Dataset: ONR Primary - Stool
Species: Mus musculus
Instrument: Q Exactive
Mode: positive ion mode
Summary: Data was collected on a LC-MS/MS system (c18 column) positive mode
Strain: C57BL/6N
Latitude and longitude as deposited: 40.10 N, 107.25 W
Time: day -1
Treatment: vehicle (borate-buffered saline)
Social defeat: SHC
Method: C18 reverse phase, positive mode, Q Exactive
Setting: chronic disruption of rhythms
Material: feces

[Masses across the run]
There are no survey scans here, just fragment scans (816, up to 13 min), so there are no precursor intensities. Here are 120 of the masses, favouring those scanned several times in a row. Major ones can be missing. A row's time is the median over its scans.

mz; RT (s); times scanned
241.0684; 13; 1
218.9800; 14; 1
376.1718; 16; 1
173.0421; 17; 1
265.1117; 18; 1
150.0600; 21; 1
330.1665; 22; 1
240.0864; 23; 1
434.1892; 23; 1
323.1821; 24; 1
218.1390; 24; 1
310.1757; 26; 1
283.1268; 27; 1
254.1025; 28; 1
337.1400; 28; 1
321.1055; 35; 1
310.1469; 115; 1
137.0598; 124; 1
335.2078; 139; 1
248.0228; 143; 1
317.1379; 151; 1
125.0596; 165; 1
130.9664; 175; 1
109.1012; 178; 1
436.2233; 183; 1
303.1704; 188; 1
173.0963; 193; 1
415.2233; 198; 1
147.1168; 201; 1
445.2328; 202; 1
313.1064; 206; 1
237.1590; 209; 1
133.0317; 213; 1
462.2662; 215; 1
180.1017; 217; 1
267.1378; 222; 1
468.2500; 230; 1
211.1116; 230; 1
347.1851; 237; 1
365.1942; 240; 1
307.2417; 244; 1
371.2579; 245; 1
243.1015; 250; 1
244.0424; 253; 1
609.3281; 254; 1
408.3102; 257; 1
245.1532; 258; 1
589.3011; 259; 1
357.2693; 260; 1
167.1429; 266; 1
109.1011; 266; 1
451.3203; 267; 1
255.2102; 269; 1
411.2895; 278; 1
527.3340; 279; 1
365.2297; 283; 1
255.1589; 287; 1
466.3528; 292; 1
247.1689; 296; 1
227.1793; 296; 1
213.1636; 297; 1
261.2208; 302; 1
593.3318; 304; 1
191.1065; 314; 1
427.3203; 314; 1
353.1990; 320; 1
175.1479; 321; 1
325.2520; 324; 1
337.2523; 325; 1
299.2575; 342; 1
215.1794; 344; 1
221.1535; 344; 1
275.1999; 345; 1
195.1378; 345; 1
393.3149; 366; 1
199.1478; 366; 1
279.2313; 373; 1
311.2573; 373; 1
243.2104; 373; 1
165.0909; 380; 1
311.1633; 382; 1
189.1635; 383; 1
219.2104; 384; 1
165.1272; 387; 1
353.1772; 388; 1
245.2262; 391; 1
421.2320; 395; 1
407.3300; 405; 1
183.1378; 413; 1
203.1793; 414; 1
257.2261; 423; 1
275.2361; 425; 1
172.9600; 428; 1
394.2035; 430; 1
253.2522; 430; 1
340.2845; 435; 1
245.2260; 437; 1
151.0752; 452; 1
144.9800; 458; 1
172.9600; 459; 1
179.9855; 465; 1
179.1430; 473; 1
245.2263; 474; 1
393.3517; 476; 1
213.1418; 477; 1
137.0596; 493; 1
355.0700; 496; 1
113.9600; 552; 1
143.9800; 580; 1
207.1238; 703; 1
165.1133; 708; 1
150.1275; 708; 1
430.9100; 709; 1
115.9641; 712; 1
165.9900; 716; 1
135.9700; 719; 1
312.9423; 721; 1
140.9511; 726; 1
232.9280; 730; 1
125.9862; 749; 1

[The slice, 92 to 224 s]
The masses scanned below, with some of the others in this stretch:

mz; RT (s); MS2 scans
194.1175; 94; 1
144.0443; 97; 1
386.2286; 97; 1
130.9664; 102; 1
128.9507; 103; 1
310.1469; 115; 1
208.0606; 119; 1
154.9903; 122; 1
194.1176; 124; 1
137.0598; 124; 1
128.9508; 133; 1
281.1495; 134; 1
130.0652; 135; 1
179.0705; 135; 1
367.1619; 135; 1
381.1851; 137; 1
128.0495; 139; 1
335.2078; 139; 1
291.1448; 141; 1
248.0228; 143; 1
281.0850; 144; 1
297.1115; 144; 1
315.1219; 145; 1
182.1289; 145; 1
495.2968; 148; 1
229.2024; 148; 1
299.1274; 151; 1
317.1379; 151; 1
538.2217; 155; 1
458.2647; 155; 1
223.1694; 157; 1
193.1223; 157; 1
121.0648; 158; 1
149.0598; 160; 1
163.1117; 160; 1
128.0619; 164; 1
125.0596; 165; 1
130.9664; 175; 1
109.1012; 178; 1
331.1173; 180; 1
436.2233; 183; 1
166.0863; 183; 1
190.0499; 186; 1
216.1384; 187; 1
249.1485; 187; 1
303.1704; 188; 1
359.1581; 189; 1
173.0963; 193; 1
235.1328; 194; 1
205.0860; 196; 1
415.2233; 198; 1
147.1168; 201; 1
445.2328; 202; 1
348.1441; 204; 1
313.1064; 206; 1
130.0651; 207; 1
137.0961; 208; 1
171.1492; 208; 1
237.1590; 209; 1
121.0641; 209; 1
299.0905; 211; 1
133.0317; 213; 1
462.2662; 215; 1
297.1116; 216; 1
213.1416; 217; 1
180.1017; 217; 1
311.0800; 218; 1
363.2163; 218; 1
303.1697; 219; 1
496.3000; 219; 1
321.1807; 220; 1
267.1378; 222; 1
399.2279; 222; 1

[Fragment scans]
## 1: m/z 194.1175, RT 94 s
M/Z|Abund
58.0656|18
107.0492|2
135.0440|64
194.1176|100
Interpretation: [M]+ of C11H16NO2; best candidate, uncertain: (4-carboxyphenyl)methyl-trimethylazanium, C[N+](C)(C)Cc1ccc(C(=O)O)cc1. Confidence 0.58.
Structure candidates for C11H16NO2 [M]+, most likely first:
(4-carboxyphenyl)methyl-trimethylazanium, C[N+](C)(C)Cc1ccc(C(=O)O)cc1, p=0.58
(3-carboxyphenyl)methyl-trimethylazanium, C[N+](C)(C)Cc1cccc(C(=O)O)c1, p=0.06
none of these, p=0.36
Peaks:
m/z 58.0656 C3H8N+
m/z 135.0440 C8H7O2+
m/z 194.1176 C11H16NO2+ precursor

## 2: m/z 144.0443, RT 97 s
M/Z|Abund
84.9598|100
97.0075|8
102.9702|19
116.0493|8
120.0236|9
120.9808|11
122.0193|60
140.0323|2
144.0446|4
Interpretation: Best ion formula, uncertain: C9H6NO+. This scan alone may not settle the call. Some main peaks are unassigned, so the spectrum may be mixed.

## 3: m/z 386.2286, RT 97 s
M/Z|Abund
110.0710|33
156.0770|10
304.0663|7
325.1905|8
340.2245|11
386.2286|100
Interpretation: Best ion formula, uncertain: C18H32N3O6+. This scan alone may not settle the call. Confidence 0.87.
Peaks:
m/z 110.0710 C5H8N3+
m/z 156.0770 C6H10N3O2+
m/z 340.2245 C17H30N3O4+
m/z 386.2286 C18H32N3O6+ precursor

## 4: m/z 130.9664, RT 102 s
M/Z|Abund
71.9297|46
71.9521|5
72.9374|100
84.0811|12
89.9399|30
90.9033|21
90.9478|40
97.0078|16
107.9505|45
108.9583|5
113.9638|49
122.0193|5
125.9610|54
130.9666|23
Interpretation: Reads as inorganic or metal-containing ion. Confidence 0.80.

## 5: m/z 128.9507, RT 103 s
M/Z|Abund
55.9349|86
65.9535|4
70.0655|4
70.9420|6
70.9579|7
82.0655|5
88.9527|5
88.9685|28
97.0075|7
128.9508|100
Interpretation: Reads as inorganic or metal-containing ion. Confidence 0.80.

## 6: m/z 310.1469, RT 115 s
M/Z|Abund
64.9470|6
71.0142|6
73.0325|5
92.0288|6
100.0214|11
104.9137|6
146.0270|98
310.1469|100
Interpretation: Best ion formula, uncertain: C16H24NO3S+. This scan alone may not settle the call. Confidence 0.77.
Structure candidates for C16H23NO3S [M+H]+, most likely first:
CCC(C)(C)c1ccc(OCC2NC(C(=O)O)CS2)cc1, p=0.16
Cc1ccc(C(C)(C)C)c(OCC2NC(C(=O)O)CS2)c1, p=0.05
none of these, p=0.79
Peaks:
m/z 100.0214 C4H6NS+
m/z 146.0270 C5H8NO2S+
m/z 310.1469 C16H24NO3S+ precursor

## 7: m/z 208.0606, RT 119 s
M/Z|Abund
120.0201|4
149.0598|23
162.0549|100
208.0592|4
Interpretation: Ion C10H10NO4+, likely [M+H]+ of C10H9NO4; structure open. Confidence 0.82.
Peaks:
m/z 149.0598 C9H9O2+
m/z 162.0549 C9H8NO2+
m/z 208.0592 C10H10NO4+ precursor

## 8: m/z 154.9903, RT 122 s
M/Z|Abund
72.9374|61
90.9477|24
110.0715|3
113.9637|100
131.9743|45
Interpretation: Reads as inorganic or metal-containing ion. Confidence 0.80.

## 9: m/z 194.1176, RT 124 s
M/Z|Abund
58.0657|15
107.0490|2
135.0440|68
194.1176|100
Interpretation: [M]+ of C11H16NO2; best candidate, uncertain: (4-carboxyphenyl)methyl-trimethylazanium, C[N+](C)(C)Cc1ccc(C(=O)O)cc1. Confidence 0.58.
Structure candidates for C11H16NO2 [M]+, most likely first:
(4-carboxyphenyl)methyl-trimethylazanium, C[N+](C)(C)Cc1ccc(C(=O)O)cc1, p=0.58
(3-carboxyphenyl)methyl-trimethylazanium, C[N+](C)(C)Cc1cccc(C(=O)O)c1, p=0.06
none of these, p=0.36
Peaks:
m/z 58.0657 C3H8N+
m/z 135.0440 C8H7O2+
m/z 194.1176 C11H16NO2+ precursor

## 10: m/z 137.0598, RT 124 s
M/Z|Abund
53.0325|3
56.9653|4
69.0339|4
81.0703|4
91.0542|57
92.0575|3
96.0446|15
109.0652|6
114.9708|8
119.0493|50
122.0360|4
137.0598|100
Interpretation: [M+H]+ of C8H8O2; best candidate, uncertain: Phenylacetic acid, O=C(O)Cc1ccccc1. Confidence 0.62.
Structure candidates for C8H8O2 [M+H]+, most likely first:
Phenylacetic acid, O=C(O)Cc1ccccc1, p=0.62
2'-Hydroxyacetophenone, CC(=O)c1ccccc1O, p=0.03
none of these, p=0.35
Peaks:
m/z 69.0339 C4H5O+
m/z 81.0703 C6H9+
m/z 91.0542 C7H7+
m/z 109.0652 C7H9O+
m/z 119.0493 C8H7O+
m/z 137.0598 C8H9O2+ precursor

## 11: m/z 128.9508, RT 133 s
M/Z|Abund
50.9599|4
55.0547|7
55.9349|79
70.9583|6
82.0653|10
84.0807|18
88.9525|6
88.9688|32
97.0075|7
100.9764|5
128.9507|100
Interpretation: Reads as inorganic or metal-containing ion. Confidence 0.80.

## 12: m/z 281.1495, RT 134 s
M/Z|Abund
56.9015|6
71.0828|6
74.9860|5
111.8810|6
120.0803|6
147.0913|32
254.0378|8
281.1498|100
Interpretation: Best ion formula, uncertain: C14H21N2O4+. This scan alone may not settle the call. Confidence 0.74.
Peaks:
m/z 120.0803 C8H10N+
m/z 147.0913 C9H11N2+
m/z 281.1498 C14H21N2O4+ precursor

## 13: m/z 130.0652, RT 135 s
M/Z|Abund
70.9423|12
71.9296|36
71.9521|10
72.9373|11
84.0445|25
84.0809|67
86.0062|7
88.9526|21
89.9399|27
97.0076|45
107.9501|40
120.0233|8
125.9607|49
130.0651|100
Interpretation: Best ion formula, uncertain: C9H8N+. Possibly formed in the source. Some main peaks are unassigned, so the spectrum may be mixed.

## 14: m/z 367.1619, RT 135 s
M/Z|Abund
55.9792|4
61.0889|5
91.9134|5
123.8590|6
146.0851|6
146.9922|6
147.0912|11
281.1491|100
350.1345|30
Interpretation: Low-mass fragments fit 147.0912 C9H11N2+. Candidate ion formulas, none certain: C16H23N4O6+ 0.18. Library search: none.

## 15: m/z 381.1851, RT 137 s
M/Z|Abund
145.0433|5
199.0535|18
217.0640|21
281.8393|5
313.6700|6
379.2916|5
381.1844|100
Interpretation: Candidate ion formulas, none certain: C27H25O2+ 0.28. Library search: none.

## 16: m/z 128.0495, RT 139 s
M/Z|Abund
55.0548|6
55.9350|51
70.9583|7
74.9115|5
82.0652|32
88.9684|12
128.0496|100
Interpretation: Best ion formula, uncertain: C9H6N+. Another ion of the same compound would help confirm this.

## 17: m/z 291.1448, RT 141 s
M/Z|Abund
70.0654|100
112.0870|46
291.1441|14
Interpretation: Best ion formula, uncertain: C14H19N4O3+. This scan alone may not settle the call. Confidence 0.70.
Peaks:
m/z 70.0654 C4H8N+
m/z 112.0870 C5H10N3+
m/z 291.1441 C14H19N4O3+ precursor

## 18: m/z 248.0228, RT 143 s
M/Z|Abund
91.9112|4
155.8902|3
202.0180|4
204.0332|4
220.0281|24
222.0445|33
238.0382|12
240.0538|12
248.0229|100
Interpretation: Probably not a sample metabolite as such: calcium adduct ion, CaC10H10NO4+. Confidence 0.82.

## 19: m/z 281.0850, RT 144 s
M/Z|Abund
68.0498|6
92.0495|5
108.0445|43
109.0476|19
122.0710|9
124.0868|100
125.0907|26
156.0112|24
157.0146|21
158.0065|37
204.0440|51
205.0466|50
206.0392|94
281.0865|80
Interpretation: Low-mass fragments fit 124.0868 C6H10N3+, 122.0710 C6H8N3+, 68.0498 C4H6N+. No formula scored well. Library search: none.

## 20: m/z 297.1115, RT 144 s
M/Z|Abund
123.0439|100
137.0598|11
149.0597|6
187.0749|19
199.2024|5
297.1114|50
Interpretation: Ion C18H17O4+, likely [M+H]+ of C18H16O4; structure open. Confidence 0.71.
Structure candidates for C18H16O4 [M+H]+, most likely first:
5,6,6a,7-tetrahydrobenzo[a]anthracene-3,4,9,10-tetrol, Oc1cc2c(cc1O)CC1CCc3c(ccc(O)c3O)C1=C2, p=0.40
5,6,11,12-tetrahydrotetracene-1,4,7,10-tetrol, Oc1ccc(O)c2c1CC1=C(C2)Cc2c(O)ccc(O)c2C1, p=0.05
none of these, p=0.55
Peaks:
m/z 123.0439 C7H7O2+
m/z 137.0598 C8H9O2+
m/z 149.0597 C9H9O2+
m/z 187.0749 C12H11O2+
m/z 297.1114 C18H17O4+ precursor

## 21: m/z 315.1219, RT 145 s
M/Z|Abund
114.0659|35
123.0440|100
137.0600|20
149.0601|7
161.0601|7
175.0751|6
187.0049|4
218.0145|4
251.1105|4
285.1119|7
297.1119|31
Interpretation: Best ion formula, uncertain: C18H19O5+. Another ion of the same compound would help confirm this. Confidence 0.83.
Peaks:
m/z 123.0440 C7H7O2+
m/z 137.0600 C8H9O2+
m/z 149.0601 C9H9O2+
m/z 161.0601 C10H9O2+
m/z 175.0751 C11H11O2+
m/z 285.1119 C17H17O4+
m/z 297.1119 C18H17O4+

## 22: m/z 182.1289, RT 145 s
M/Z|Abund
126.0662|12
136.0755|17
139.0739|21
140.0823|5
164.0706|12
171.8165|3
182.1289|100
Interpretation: Ion C9H16N3O+, likely [M+H]+ of C9H15N3O; structure open. Confidence 0.72.
Peaks:
m/z 126.0662 C5H8N3O+
m/z 136.0755 C8H10NO+
m/z 139.0739 C6H9N3O+•
m/z 140.0823 C6H10N3O+
m/z 182.1289 C9H16N3O+ precursor

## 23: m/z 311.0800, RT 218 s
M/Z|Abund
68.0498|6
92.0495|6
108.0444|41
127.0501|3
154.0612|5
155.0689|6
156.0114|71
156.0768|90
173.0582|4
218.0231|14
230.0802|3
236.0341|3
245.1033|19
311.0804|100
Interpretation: Sulfadimethoxine, C12H14N4O4S, [M+H]+, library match (level 2). SMILES COc1cc(NS(=O)(=O)c2ccc(N)cc2)nc(OC)n1 Ambiguous: Sulfadoxine (COc1ncnc(NS(=O)(=O)c2ccc(N)cc2)c1OC) fits too.
Peaks:
m/z 92.0495 C6H6N+
m/z 108.0444 C6H6NO+
m/z 127.0501 C5H7N2O2+
m/z 154.0612 C6H8N3O2+
m/z 156.0114 C6H6NO2S+
m/z 156.0768 C6H10N3O2+
m/z 218.0231 C6H8N3O4S+
m/z 245.1033 C12H13N4O2+
m/z 311.0804 C12H15N4O4S+ precursor

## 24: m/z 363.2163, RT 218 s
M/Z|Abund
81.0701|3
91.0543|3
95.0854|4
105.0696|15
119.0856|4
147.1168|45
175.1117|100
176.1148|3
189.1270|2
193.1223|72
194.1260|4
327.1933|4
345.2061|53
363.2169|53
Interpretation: Composition C21H31O5+; not identified further. Confidence 1.00.
Structure candidates for C21H30O5 [M+H]+, most likely first:
Poststerone, CC(=O)C1CCC2(O)C3=CC(=O)C4CC(O)C(O)CC4(C)C3CCC12C, p=0.12
Chaetopenoid D, CCC(C=CC=CC(=O)OC1C=CC2=CC(O)C(O)CC2(C)C1C)CO, p=0.11
none of these, p=0.77
Peaks:
m/z 95.0854 C7H11+
m/z 105.0696 C8H9+
m/z 119.0856 C9H11+
m/z 147.1168 C11H15+
m/z 175.1117 C12H15O+
m/z 193.1223 C12H17O2+
m/z 345.2061 C21H29O4+
m/z 363.2169 C21H31O5+ precursor

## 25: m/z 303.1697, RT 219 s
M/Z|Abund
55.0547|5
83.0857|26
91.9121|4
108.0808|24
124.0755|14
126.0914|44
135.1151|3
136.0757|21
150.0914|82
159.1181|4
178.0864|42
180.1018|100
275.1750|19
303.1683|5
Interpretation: Composition C17H23N2O3+; not identified further. Confidence 0.98.
Peaks:
m/z 55.0547 C4H7+
m/z 83.0857 C6H11+
m/z 108.0808 C7H10N+
m/z 124.0755 C7H10NO+
m/z 126.0914 C7H12NO+
m/z 136.0757 C8H10NO+
m/z 150.0914 C9H12NO+
m/z 178.0864 C10H12NO2+
m/z 180.1018 C10H14NO2+
m/z 275.1750 C16H23N2O2+
m/z 303.1683 C17H23N2O3+ precursor

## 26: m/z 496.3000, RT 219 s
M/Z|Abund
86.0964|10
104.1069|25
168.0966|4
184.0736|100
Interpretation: [M+H]+ of PC 15:0, C23H46NO8P. Confidence 0.93.
Peaks:
m/z 86.0964 C5H12N+
m/z 104.1069 C5H14NO+
m/z 184.0736 C5H15NO4P+

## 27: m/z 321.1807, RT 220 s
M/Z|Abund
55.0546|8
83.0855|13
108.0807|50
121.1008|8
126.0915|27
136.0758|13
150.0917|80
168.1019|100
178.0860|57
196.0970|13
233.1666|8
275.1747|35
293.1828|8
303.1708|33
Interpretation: Ion C17H25N2O4+, likely [M+H]+ of C17H24N2O4; structure open. Confidence 0.91.
Peaks:
m/z 55.0546 C4H7+
m/z 83.0855 C6H11+
m/z 108.0807 C7H10N+
m/z 121.1008 C9H13+
m/z 126.0915 C7H12NO+
m/z 136.0758 C8H10NO+
m/z 150.0917 C9H12NO+
m/z 168.1019 C9H14NO2+
m/z 178.0860 C10H12NO2+
m/z 196.0970 C10H14NO3+
m/z 275.1747 C16H23N2O2+
m/z 303.1708 C17H23N2O3+

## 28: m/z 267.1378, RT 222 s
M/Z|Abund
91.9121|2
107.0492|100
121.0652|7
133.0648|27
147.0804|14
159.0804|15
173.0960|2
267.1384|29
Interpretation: Composition C18H19O2+; not identified further. Confidence 1.00.
Peaks:
m/z 107.0492 C7H7O+
m/z 121.0652 C8H9O+
m/z 133.0648 C9H9O+
m/z 147.0804 C10H11O+
m/z 159.0804 C11H11O+
m/z 267.1384 C18H19O2+ precursor

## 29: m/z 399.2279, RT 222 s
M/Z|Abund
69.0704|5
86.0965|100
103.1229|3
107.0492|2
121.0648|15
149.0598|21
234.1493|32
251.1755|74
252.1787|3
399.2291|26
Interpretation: Ion C23H31N2O4+, likely [M+H]+ of C23H30N2O4; structure open. Confidence 0.99.
Peaks:
m/z 69.0704 C5H9+
m/z 86.0965 C5H12N+
m/z 121.0648 C8H9O+
m/z 149.0598 C9H9O2+
m/z 234.1493 C14H20NO2+
m/z 251.1755 C14H23N2O2+
m/z 399.2291 C23H31N2O4+ precursor

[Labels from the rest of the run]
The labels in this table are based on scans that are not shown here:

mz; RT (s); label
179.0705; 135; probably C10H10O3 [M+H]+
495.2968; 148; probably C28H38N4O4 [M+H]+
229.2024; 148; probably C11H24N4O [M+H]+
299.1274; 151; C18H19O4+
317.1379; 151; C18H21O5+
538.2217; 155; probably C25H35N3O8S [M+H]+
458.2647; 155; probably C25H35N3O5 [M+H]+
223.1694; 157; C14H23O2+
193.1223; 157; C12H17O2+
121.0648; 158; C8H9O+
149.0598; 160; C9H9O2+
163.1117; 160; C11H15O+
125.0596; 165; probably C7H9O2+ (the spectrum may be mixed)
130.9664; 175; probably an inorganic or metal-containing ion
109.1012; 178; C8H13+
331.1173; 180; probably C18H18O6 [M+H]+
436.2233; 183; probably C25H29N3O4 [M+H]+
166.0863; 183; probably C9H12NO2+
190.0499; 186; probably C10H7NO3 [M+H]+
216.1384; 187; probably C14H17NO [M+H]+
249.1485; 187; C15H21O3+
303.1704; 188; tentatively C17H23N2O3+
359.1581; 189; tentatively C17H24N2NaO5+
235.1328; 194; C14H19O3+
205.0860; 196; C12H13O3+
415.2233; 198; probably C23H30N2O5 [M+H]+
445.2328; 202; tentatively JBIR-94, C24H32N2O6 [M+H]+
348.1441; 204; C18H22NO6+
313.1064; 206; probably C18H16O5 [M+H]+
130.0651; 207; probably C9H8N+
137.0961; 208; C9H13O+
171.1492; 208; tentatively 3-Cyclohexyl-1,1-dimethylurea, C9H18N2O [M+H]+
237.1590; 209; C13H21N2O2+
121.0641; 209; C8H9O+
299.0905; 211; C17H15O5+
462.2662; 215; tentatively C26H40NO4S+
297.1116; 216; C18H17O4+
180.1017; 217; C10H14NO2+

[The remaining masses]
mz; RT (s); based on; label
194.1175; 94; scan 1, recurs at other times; tentatively (4-carboxyphenyl)methyl-trimethylazanium, C11H16NO2 [M]+, usually a lab contaminant (perhaps background, or a peak's tail)
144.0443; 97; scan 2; tentatively C9H6NO+ (the spectrum may be mixed)
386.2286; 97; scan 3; tentatively C18H32N3O6+
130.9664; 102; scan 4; probably an inorganic or metal-containing ion
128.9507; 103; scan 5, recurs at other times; probably an inorganic or metal-containing ion (perhaps background, or a peak's tail)
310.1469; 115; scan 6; tentatively C16H24NO3S+
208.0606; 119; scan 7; probably C10H9NO4 [M+H]+
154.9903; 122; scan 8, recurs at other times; probably an inorganic or metal-containing ion (perhaps background, or a peak's tail)
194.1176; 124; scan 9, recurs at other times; tentatively (4-carboxyphenyl)methyl-trimethylazanium, C11H16NO2 [M]+, usually a lab contaminant (perhaps background, or a peak's tail)
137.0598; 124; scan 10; tentatively Phenylacetic acid, C8H8O2 [M+H]+
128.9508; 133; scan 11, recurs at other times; probably an inorganic or metal-containing ion (perhaps background, or a peak's tail)
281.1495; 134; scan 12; tentatively C14H21N2O4+
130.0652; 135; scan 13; tentatively C9H8N+ (the spectrum may be mixed)
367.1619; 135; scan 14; not assigned
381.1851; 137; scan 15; not assigned
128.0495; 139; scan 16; tentatively C9H6N+
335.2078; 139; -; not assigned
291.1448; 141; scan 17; tentatively C14H19N4O3+
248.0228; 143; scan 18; probably a calcium adduct ion
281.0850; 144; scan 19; not assigned
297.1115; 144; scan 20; probably C18H16O4 [M+H]+
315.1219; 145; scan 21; tentatively C18H19O5+
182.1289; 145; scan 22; probably C9H15N3O [M+H]+
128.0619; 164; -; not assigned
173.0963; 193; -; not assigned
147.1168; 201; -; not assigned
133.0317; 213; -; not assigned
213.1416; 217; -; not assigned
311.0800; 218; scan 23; putatively Sulfadimethoxine or an isomer, C12H14N4O4S [M+H]+, often an added standard
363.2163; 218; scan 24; C21H31O5+
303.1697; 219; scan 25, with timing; probably [M+H-H2O]+ of the molecule that gives 321.1807 (C17H24N2O4)
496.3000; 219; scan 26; PC 15:0, C23H46NO8P [M+H]+
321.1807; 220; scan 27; probably C17H24N2O4 [M+H]+
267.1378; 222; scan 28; C18H19O2+
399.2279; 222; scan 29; probably C23H30N2O4 [M+H]+

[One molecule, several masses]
- At 220 s, 2 masses probably come from one molecule, C17H24N2O4: 321.1807 [M+H]+ and 303.1697 [M+H-H2O]+.